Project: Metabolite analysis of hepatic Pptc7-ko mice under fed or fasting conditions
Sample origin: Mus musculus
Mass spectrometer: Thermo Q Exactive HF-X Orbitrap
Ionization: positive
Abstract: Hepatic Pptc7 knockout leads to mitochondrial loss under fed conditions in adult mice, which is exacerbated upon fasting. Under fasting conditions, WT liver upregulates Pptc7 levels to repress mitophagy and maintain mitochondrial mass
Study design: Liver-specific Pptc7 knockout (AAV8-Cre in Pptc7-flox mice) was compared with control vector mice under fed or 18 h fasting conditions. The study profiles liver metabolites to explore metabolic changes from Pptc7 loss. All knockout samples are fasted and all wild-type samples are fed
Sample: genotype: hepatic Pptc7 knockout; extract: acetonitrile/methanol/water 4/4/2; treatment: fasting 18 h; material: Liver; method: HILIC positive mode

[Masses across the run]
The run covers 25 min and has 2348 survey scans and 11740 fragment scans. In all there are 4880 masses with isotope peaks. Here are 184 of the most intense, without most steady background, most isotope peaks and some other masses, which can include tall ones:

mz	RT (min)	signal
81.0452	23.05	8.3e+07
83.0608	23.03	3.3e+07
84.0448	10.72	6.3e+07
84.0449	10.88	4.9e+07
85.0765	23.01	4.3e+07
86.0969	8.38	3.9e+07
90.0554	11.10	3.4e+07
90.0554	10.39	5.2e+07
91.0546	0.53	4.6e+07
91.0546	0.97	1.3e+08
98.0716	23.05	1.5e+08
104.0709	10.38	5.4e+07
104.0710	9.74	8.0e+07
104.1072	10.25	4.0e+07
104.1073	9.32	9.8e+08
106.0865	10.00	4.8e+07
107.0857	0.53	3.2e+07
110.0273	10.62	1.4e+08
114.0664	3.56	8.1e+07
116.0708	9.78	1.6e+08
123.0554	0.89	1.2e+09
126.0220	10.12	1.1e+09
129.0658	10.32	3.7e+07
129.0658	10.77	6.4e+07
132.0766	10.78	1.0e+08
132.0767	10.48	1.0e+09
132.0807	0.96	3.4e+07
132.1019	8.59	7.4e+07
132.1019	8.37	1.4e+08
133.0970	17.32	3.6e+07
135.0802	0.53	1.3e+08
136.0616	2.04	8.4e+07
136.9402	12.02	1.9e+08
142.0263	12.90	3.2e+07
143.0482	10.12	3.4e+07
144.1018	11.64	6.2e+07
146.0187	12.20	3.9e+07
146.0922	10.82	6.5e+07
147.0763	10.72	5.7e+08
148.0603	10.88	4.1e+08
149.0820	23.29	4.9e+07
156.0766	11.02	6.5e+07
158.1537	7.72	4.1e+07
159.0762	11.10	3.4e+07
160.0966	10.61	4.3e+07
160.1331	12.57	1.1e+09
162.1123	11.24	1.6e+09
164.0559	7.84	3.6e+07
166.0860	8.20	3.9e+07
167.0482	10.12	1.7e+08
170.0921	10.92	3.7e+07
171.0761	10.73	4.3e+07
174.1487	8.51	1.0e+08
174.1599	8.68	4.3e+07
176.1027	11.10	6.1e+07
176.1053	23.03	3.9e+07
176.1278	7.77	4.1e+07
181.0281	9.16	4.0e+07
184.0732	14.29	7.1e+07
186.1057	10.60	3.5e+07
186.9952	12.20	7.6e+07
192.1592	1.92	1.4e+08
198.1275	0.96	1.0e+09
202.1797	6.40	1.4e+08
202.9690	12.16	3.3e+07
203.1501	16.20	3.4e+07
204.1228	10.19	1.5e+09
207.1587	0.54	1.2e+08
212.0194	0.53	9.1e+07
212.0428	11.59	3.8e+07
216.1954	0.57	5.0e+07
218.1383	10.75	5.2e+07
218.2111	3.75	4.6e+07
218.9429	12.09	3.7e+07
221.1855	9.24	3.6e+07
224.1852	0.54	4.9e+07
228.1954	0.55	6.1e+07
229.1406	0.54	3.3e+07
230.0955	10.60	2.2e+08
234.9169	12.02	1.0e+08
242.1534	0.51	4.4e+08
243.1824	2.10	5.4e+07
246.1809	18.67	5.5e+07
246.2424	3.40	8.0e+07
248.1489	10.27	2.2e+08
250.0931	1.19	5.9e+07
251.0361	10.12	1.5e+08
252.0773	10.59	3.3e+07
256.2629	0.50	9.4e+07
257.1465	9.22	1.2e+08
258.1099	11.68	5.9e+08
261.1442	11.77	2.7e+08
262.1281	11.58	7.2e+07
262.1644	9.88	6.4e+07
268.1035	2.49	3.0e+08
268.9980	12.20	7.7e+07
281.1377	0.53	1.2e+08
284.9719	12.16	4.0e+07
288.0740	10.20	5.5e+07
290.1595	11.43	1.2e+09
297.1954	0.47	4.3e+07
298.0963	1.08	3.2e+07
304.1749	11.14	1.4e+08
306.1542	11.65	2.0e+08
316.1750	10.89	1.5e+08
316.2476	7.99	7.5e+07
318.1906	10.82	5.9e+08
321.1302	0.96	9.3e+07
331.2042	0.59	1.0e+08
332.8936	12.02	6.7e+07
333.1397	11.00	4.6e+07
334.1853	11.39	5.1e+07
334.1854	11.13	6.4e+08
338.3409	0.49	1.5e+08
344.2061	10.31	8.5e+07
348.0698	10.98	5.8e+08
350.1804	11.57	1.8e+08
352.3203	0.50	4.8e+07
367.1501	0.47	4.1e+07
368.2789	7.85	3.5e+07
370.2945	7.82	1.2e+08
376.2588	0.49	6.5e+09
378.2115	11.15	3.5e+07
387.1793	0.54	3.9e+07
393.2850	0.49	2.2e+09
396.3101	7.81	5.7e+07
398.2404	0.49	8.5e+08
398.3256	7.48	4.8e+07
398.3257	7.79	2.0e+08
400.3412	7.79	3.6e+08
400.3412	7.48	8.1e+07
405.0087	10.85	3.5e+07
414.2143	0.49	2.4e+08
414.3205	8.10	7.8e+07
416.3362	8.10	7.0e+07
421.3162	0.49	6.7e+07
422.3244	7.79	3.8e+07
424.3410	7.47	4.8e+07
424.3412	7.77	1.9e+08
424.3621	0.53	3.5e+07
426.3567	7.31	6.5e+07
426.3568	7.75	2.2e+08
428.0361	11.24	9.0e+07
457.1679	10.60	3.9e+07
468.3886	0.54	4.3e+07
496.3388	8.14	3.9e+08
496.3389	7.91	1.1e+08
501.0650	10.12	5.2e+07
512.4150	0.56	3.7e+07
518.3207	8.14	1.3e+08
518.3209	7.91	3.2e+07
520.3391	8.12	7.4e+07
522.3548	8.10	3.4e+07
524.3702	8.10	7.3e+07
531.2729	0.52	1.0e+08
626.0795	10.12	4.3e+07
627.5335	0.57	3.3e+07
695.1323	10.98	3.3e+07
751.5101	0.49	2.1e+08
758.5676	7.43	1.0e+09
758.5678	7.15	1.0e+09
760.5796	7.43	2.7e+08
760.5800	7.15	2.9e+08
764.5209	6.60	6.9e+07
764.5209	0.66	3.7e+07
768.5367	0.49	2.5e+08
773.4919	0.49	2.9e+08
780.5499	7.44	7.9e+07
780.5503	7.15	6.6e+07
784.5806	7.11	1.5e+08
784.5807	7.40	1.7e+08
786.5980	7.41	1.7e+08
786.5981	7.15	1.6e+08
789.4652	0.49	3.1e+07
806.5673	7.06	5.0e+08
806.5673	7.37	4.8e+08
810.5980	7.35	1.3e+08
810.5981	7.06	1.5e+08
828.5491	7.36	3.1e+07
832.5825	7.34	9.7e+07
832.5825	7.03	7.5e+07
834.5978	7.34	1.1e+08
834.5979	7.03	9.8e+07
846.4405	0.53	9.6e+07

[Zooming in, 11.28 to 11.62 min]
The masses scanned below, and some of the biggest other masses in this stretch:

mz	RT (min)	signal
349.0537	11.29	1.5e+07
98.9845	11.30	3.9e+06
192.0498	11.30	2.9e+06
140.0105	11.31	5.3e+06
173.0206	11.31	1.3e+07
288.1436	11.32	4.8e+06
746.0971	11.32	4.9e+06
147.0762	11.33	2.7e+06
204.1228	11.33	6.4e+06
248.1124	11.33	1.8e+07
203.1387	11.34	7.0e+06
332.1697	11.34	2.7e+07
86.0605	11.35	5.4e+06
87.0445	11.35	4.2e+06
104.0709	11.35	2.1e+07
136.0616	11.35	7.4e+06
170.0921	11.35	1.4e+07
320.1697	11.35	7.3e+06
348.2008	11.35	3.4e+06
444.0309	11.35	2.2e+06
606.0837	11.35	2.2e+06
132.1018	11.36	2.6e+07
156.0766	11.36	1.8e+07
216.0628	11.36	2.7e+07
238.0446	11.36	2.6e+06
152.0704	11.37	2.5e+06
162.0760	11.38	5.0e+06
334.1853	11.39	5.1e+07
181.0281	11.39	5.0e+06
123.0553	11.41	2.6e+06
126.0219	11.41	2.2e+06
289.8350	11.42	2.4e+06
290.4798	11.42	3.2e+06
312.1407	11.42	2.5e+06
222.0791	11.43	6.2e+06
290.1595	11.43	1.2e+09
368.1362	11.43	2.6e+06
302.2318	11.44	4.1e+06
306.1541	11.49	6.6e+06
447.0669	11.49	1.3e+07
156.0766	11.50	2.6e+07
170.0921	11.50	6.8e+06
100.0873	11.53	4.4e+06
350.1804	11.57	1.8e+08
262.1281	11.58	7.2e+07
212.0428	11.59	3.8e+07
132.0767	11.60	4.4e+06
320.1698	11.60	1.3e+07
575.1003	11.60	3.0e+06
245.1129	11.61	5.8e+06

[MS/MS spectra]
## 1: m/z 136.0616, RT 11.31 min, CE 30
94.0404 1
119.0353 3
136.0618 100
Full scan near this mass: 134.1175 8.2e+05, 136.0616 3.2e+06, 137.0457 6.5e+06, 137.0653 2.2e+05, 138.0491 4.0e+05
The ion is C5H6N5+. Possibly formed in the source.
Fragment ions: 136.0618 C5H6N5+ (precursor); 119.0353 C5H3N4+ (loss of NH3); 94.0404 C4H4N3+ (loss of CH2N2)

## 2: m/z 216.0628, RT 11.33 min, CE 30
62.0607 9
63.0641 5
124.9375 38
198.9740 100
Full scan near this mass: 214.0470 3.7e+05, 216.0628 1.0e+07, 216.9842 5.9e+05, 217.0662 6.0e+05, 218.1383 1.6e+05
The ion is C5H15NO6P+. Much of the strong signal is not assigned to this ion.

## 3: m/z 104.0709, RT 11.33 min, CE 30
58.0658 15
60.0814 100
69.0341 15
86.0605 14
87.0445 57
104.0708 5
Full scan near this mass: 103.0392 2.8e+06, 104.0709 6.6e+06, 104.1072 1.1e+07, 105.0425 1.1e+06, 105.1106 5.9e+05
Tentatively gamma-Aminobutyric acid, NCCCC(=O)O (C4H9NO2, [M+H]+). The spectrum may be mixed.
Fragment ions: 104.0708 C4H10NO2+ (precursor); 87.0445 C4H7O2+ (loss of NH3); 86.0605 C4H8NO+ (loss of H2O); 69.0341 C4H5O+ (loss of H2O + NH3); 60.0814 C3H10N+ (loss of CO2); 58.0658 C3H8N+ (loss of CH2O2)
Chance of each structure for C4H9NO2 [M+H]+: gamma-Aminobutyric acid, NCCCC(=O)O, p=0.58; 3-Aminobutanoic acid, CC(N)CC(=O)O, p=0.04; other, p=0.38

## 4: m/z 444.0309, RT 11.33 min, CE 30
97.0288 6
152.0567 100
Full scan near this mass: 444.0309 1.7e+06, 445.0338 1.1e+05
[M+H]+ of C10H15N5O11P2, probably Guanosine diphosphate, Nc1nc(=O)c2ncn(C3OC(COP(=O)(O)OP(=O)(O)O)C(O)C3O)c2[nH]1. Class: Purine nucleotides.
Fragment ions: 152.0567 C5H6N5O+ protonated guanine; 97.0288 C5H5O2+
Chance of each structure for C10H15N5O11P2 [M+H]+: Guanosine diphosphate, Nc1nc(=O)c2ncn(C3OC(COP(=O)(O)OP(=O)(O)O)C(O)C3O)c2[nH]1, p=0.74; other, p=0.26

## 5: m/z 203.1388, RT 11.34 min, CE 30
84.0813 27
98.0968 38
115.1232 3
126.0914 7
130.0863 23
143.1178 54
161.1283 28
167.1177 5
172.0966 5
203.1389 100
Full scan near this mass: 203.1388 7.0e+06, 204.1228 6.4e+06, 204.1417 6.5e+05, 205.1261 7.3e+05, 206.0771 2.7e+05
[M+H]+ of C9H18N2O3, probably N2-acetyl,N6-methyllysine, CNCCCCC(NC(C)=O)C(=O)O. Class: Carboxylic acids and derivatives.
Fragment ions: 203.1389 C9H19N2O3+ (precursor); 172.0966 C8H14NO3+ (loss of CH5N); 167.1177 C9H15N2O+ (loss of 2 H2O); 161.1283 C7H17N2O2+ (loss of C2H2O); 143.1178 C7H15N2O+ (loss of C2H4O2); 130.0863 C6H12NO2+ (loss of C3H7NO); 126.0914 C7H12NO+ (loss of C2H7NO2); 115.1232 C6H15N2+ (loss of C3H4O3); 98.0968 C6H12N+ (loss of C3H7NO3); 84.0813 C5H10N+ (loss of C4H9NO3)
Chance of each structure for C9H18N2O3 [M+H]+: N2-acetyl,N6-methyllysine, CNCCCCC(NC(C)=O)C(=O)O, p=0.75; other, p=0.25

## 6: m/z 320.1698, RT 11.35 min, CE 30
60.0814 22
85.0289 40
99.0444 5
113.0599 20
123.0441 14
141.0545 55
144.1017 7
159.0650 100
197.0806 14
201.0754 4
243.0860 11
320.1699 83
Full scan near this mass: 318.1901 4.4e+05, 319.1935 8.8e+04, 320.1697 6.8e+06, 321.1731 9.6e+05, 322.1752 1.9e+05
Ion C14H26NO7+, likely [M+H]+ of C14H25NO7; structure open. Class: Fatty Acyls.
Fragment ions: 320.1699 C14H26NO7+ (precursor); 243.0860 C11H15O6+; 201.0754 C9H13O5+ (loss of C5H13NO2); 159.0650 C7H11O4+ (loss of C7H15NO3); 144.1017 C7H14NO2+ (loss of C7H12O5); 141.0545 C7H9O3+ (loss of C7H17NO4); 123.0441 C7H7O2+; 113.0599 C6H9O2+; 99.0444 C5H7O2+; 85.0289 C4H5O2+; 60.0814 C3H10N+

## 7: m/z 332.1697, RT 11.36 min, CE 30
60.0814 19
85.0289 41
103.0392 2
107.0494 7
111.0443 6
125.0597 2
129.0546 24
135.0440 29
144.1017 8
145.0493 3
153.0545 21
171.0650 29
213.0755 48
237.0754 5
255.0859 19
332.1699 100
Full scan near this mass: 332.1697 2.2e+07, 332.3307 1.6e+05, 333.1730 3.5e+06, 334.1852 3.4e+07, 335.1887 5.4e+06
Probably CAR 8:2;O3, C15H25NO7, as [M+H]+.
Fragment ions: 332.1699 C15H26NO7+ (precursor); 255.0859 C12H15O6+; 237.0754 C12H13O5+; 213.0755 C10H13O5+ (loss of C5H13NO2); 171.0650 C8H11O4+ (loss of C7H15NO3); 153.0545 C8H9O3+ (loss of C7H17NO4); 145.0493 C6H9O4+ (loss of C9H17NO3); 144.1017 C7H14NO2+ (loss of C8H12O5); 135.0440 C8H7O2+; 129.0546 C6H9O3+; 125.0597 C7H9O2+; 111.0443 C6H7O2+; 107.0494 C7H7O+; 103.0392 C4H7O3+; 85.0289 C4H5O2+; 60.0814 C3H10N+

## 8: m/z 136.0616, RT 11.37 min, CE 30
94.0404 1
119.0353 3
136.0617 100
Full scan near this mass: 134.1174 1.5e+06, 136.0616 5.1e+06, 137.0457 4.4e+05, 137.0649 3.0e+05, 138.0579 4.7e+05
The ion is C5H6N5+. Possibly formed in the source.
Fragment ions: 136.0617 C5H6N5+ (precursor); 119.0353 C5H3N4+ (loss of NH3); 94.0404 C4H4N3+ (loss of CH2N2)

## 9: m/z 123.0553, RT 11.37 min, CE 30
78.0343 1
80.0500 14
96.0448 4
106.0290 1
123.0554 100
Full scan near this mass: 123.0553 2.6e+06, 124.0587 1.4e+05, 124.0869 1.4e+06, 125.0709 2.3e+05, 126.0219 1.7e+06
Tentatively Nicotinamide, NC(=O)c1cccnc1 (C6H6N2O, [M+H]+). Class: Pyridines and derivatives.
Fragment ions: 123.0554 C6H7N2O+ (precursor); 106.0290 C6H4NO+ (loss of NH3); 96.0448 C5H6NO+ (loss of HCN); 80.0500 C5H6N+ (loss of HNCO); 78.0343 C5H4N+ (loss of CH3NO)
Chance of each structure for C6H6N2O [M+H]+: Nicotinamide, NC(=O)c1cccnc1, p=0.65; other, p=0.35

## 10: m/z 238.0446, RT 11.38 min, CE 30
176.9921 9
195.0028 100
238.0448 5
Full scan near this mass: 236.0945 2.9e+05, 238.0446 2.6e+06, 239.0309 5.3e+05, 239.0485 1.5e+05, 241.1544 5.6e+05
[M+Na]+ of C5H14NO6P; probably glycerol-3-phosphoethanolamine, NCCOP(=O)(O)OCC(O)CO or a near isomer.
Fragment ions: 238.0448 C5H14NNaO6P+ (precursor); 195.0028 C3H9NaO6P+ (loss of C2H5N); 176.9921 C3H7NaO5P+ (loss of C2H7NO)
Chance of each structure for C5H14NO6P [M+Na]+: glycerol-3-phosphoethanolamine, NCCOP(=O)(O)OCC(O)CO, p=0.23; other, p=0.77

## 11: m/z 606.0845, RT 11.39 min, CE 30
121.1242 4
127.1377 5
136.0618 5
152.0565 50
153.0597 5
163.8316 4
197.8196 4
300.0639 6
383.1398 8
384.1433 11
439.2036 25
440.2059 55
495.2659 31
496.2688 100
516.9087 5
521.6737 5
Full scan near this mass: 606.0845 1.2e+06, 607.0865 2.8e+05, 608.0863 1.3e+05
The ion is C16H26N5O16P2+. Much of the strong signal is not assigned to this ion.

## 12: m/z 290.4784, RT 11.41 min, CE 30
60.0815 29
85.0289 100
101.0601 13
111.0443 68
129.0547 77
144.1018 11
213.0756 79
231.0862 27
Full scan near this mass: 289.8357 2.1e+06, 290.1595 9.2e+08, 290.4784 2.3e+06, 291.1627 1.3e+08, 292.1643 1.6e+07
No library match. No formula scored well. Small ions: 85.0289 C4H5O2+. Possible markers: 85.0289 (the acylcarnitine marker). The spectrum may be mixed.

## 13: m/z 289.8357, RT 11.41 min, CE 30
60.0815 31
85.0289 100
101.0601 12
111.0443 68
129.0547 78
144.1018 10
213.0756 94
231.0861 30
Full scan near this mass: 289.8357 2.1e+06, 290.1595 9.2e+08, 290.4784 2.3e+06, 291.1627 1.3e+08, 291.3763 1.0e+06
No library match. No formula scored well. Small ions: 85.0289 C4H5O2+. Possible markers: 85.0289 (the acylcarnitine marker). The spectrum may be mixed.

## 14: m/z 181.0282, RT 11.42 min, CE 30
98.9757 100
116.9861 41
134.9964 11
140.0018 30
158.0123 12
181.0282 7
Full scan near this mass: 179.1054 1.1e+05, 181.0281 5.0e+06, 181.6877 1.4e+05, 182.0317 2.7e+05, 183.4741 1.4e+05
Probably not a sample metabolite as such: calcium adduct ion, CaC6H9N2O2+.

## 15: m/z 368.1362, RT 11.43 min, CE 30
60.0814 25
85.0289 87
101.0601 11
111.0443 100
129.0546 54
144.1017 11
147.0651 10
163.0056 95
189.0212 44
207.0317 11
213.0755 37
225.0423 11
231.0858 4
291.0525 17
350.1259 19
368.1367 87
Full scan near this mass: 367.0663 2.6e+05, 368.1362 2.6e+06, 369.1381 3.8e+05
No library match. Tentative formulas, best first: C16H23N3O5P+ 0.45; C14H26NO8S+ 0.26. Neutral losses: H2O to 350.1259. Small ions: 147.0651 C6H11O4+, 144.1017 C7H14NO2+, 129.0546 C6H9O3+, 111.0443 C6H7O2+, 101.0601 C5H9O2+, 85.0289 C4H5O2+. Possible markers: 85.0289 (the acylcarnitine marker).

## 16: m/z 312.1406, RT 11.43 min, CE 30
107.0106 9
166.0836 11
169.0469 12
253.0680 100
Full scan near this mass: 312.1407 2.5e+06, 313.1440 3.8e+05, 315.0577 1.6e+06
Probably CAR 6:1;O2, C13H23NO6, as [M+Na]+. Another ion of the same compound would help confirm this.
Fragment ions: 253.0680 C10H14NaO6+ (loss of C3H9N); 169.0469 C6H10NaO4+ (loss of C7H13NO2); 166.0836 C7H13NNaO2+ (loss of C6H10O4); 107.0106 C4H4NaO2+

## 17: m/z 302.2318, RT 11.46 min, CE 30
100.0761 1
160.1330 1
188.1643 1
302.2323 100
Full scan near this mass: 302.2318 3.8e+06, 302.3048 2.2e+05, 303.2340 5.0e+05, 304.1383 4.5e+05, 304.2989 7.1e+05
The ion is C16H32NO4+.
Fragment ions: 302.2323 C16H32NO4+ (precursor); 188.1643 C10H22NO2+ (loss of C6H10O2); 160.1330 C8H18NO2+ (loss of C8H14O2); 100.0761 C5H10NO+

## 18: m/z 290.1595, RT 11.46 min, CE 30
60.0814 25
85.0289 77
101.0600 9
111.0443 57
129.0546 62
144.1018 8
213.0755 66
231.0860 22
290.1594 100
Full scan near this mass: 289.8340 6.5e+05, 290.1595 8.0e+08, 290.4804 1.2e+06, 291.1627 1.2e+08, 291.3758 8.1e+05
Elutes with scan 16, and the two masses fit one molecule, C13H23NO6, as [M+Na]+ there and [M+H]+ here. CAR 6:1;O2, C13H23NO6, [M+H]+ (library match). Only the carbons, unsaturation and extra oxygens of the chain are known. (acylcarnitine).
Fragment ions: 290.1594 C13H24NO6+ (precursor); 231.0860 C10H15O6+ (loss of C3H9N); 213.0755 C10H13O5+; 144.1018 C7H14NO2+ (loss of C6H10O4); 129.0546 C6H9O3+ (loss of C7H15NO3); 111.0443 C6H7O2+ (loss of C7H17NO4); 85.0289 C4H5O2+; 60.0814 C3H10N+

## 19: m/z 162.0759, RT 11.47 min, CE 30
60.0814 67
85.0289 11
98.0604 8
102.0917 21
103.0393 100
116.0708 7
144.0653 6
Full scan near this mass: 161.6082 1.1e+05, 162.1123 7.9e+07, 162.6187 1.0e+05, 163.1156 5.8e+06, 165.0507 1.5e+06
The ion is C6H12NO4+.
Fragment ions: 144.0653 C6H10NO3+ (loss of H2O); 116.0708 C5H10NO2+ (loss of CH2O2); 103.0393 C4H7O3+ (loss of C2H5NO); 98.0604 C5H8NO+ (loss of CH2O2 + H2O); 85.0289 C4H5O2+ (loss of C2H7NO2); 60.0814 C3H10N+ (loss of C3H2O4)
Chance of each structure for C6H11NO4 [M+H]+: 3-aminoadipic acid, NC(CCC(=O)O)CC(=O)O, p=0.05; Aminoadipate, NC(CCCC(=O)O)C(=O)O, p=0.04; 6-amino-4-hydroxy-6-oxohexanoic acid, NC(=O)CC(O)CCC(=O)O, p=0.04; other, p=0.87

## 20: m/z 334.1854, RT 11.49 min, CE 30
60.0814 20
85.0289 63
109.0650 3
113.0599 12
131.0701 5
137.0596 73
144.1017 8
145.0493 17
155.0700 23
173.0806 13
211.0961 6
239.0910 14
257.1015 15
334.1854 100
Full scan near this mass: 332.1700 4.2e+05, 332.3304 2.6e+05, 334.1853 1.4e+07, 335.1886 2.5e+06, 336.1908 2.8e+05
The ion is C15H28NO7+. Class: Fatty Acyls.
Fragment ions: 334.1854 C15H28NO7+ (precursor); 257.1015 C12H17O6+; 239.0910 C12H15O5+; 173.0806 C8H13O4+ (loss of C7H15NO3); 155.0700 C8H11O3+ (loss of C7H17NO4); 145.0493 C6H9O4+ (loss of C9H19NO3); 144.1017 C7H14NO2+ (loss of C8H14O5); 137.0596 C8H9O2+; 131.0701 C6H11O3+; 113.0599 C6H9O2+; 109.0650 C7H9O+; 85.0289 C4H5O2+; 60.0814 C3H10N+

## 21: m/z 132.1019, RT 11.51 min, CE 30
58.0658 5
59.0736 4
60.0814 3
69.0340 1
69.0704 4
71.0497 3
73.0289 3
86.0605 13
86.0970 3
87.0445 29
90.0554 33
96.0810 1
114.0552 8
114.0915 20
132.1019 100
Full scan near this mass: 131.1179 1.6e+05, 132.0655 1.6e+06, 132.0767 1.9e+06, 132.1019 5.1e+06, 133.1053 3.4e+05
The ion is C6H14NO2+. Possibly formed in the source.
Fragment ions: 132.1019 C6H14NO2+ (precursor); 114.0915 C6H12NO+ (loss of H2O); 96.0810 C6H10N+ (loss of 2 H2O); 90.0554 C3H8NO2+ (loss of C3H6); 87.0445 C4H7O2+ (loss of C2H7N); 86.0970 C5H12N+ (loss of CH2O2); 86.0605 C4H8NO+ (loss of C2H6O); 73.0289 C3H5O2+ (loss of C3H9N); 71.0497 C4H7O+ (loss of C2H7NO); 69.0704 C5H9+ (loss of CH5NO2); 69.0340 C4H5O+; 60.0814 C3H10N+ (loss of C3H4O2); 58.0658 C3H8N+ (loss of C3H6O2)

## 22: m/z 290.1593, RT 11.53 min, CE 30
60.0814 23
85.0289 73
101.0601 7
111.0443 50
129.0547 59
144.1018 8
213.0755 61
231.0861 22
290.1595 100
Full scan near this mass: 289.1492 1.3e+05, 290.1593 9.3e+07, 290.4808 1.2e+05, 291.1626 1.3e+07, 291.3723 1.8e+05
Appears at about the same time as scan 16, and together they fit one molecule, C13H23NO6, as [M+Na]+ there and [M+H]+ here. CAR 6:1;O2, C13H23NO6, [M+H]+ (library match). Compound class: acylcarnitine.
Fragment ions: 290.1595 C13H24NO6+ (precursor); 231.0861 C10H15O6+ (loss of C3H9N); 213.0755 C10H13O5+; 144.1018 C7H14NO2+ (loss of C6H10O4); 129.0547 C6H9O3+ (loss of C7H15NO3); 111.0443 C6H7O2+ (loss of C7H17NO4); 85.0289 C4H5O2+; 60.0814 C3H10N+

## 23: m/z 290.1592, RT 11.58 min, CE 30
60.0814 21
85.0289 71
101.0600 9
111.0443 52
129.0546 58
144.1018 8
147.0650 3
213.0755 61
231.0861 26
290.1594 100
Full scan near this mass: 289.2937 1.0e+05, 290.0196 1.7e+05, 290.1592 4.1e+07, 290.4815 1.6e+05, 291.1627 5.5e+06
Elutes with scan 16, and together they fit one molecule, C13H23NO6, as [M+Na]+ there and [M+H]+ here. CAR 6:1;O2, C13H23NO6, [M+H]+ (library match). Class: acylcarnitine.
Fragment ions: 290.1594 C13H24NO6+ (precursor); 231.0861 C10H15O6+ (loss of C3H9N); 213.0755 C10H13O5+; 144.1018 C7H14NO2+ (loss of C6H10O4); 129.0546 C6H9O3+ (loss of C7H15NO3); 111.0443 C6H7O2+ (loss of C7H17NO4); 85.0289 C4H5O2+; 60.0814 C3H10N+

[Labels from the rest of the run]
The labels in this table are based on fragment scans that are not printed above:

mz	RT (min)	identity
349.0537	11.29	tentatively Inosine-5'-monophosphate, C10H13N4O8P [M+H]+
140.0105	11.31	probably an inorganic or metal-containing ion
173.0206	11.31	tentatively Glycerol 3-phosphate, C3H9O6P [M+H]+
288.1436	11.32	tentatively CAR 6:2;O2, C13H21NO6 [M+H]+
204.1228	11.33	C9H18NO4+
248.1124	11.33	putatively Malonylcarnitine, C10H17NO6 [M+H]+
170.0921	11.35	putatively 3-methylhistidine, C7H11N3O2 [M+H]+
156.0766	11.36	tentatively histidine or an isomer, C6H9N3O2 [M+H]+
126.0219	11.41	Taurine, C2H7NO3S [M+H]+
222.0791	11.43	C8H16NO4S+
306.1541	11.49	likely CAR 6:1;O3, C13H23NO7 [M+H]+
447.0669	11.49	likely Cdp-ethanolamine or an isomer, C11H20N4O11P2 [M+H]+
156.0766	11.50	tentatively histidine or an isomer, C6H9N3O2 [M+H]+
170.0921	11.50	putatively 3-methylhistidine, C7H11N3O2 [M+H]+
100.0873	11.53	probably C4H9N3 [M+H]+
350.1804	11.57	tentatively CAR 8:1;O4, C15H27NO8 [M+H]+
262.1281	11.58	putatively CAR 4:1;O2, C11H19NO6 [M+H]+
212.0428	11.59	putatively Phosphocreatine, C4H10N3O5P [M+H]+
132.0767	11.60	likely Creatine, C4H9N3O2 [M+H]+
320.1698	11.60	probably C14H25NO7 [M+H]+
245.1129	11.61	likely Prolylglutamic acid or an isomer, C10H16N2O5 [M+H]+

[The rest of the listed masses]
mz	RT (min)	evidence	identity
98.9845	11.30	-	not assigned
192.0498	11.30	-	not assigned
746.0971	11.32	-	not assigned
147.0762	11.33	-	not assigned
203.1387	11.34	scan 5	likely N2-acetyl,N6-methyllysine, C9H18N2O3 [M+H]+
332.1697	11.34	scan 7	likely CAR 8:2;O3, C15H25NO7 [M+H]+
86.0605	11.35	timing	probably [M+H-H2O]+ of the molecule that gives 104.0709 (tentatively gamma-Aminobutyric acid)
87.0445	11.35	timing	probably [M+H-NH3]+ of the molecule that gives 104.0709 (tentatively gamma-Aminobutyric acid)
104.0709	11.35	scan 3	tentatively gamma-Aminobutyric acid, C4H9NO2 [M+H]+ (the spectrum may be mixed)
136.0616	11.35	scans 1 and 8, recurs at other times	C5H6N5+ (perhaps background, or a peak's tail)
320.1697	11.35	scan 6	probably C14H25NO7 [M+H]+
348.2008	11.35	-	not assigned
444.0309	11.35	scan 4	likely Guanosine diphosphate, C10H15N5O11P2 [M+H]+
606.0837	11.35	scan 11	probably C16H26N5O16P2+ (the spectrum may be mixed)
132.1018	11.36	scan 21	C6H14NO2+
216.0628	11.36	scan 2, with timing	probably [M+H]+ of the molecule that gives 238.0446 (likely glycerol-3-phosphoethanolamine or an isomer)
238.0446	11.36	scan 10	likely glycerol-3-phosphoethanolamine or an isomer, C5H14NO6P [M+Na]+
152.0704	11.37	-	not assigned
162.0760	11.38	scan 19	C6H12NO4+
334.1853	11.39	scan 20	C15H28NO7+
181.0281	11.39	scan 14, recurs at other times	probably a calcium adduct ion (perhaps background, or a peak's tail)
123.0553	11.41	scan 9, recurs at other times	tentatively Nicotinamide, C6H6N2O [M+H]+ (perhaps background, or a peak's tail)
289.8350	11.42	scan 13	not assigned
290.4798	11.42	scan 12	not assigned
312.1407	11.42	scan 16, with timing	probably [M+Na]+ of the molecule that gives 290.1595 (putatively CAR 6:1;O2)
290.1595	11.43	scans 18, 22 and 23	putatively CAR 6:1;O2, C13H23NO6 [M+H]+
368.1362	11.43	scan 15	not assigned
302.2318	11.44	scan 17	C16H32NO4+
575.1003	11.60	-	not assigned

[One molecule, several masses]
- At 11.35 min, 3 masses probably come from one molecule, tentatively gamma-Aminobutyric acid (C4H9NO2): 104.0709 [M+H]+, 86.0605 [M+H-H2O]+ and 87.0445 [M+H-NH3]+.
- At 11.36 min, 2 masses probably come from one molecule, likely glycerol-3-phosphoethanolamine or an isomer (C5H14NO6P): 238.0446 [M+Na]+ and 216.0628 [M+H]+.
- At 11.43 min, 2 masses probably come from one molecule, putatively CAR 6:1;O2 (C13H23NO6): 290.1595 [M+H]+ and 312.1407 [M+Na]+.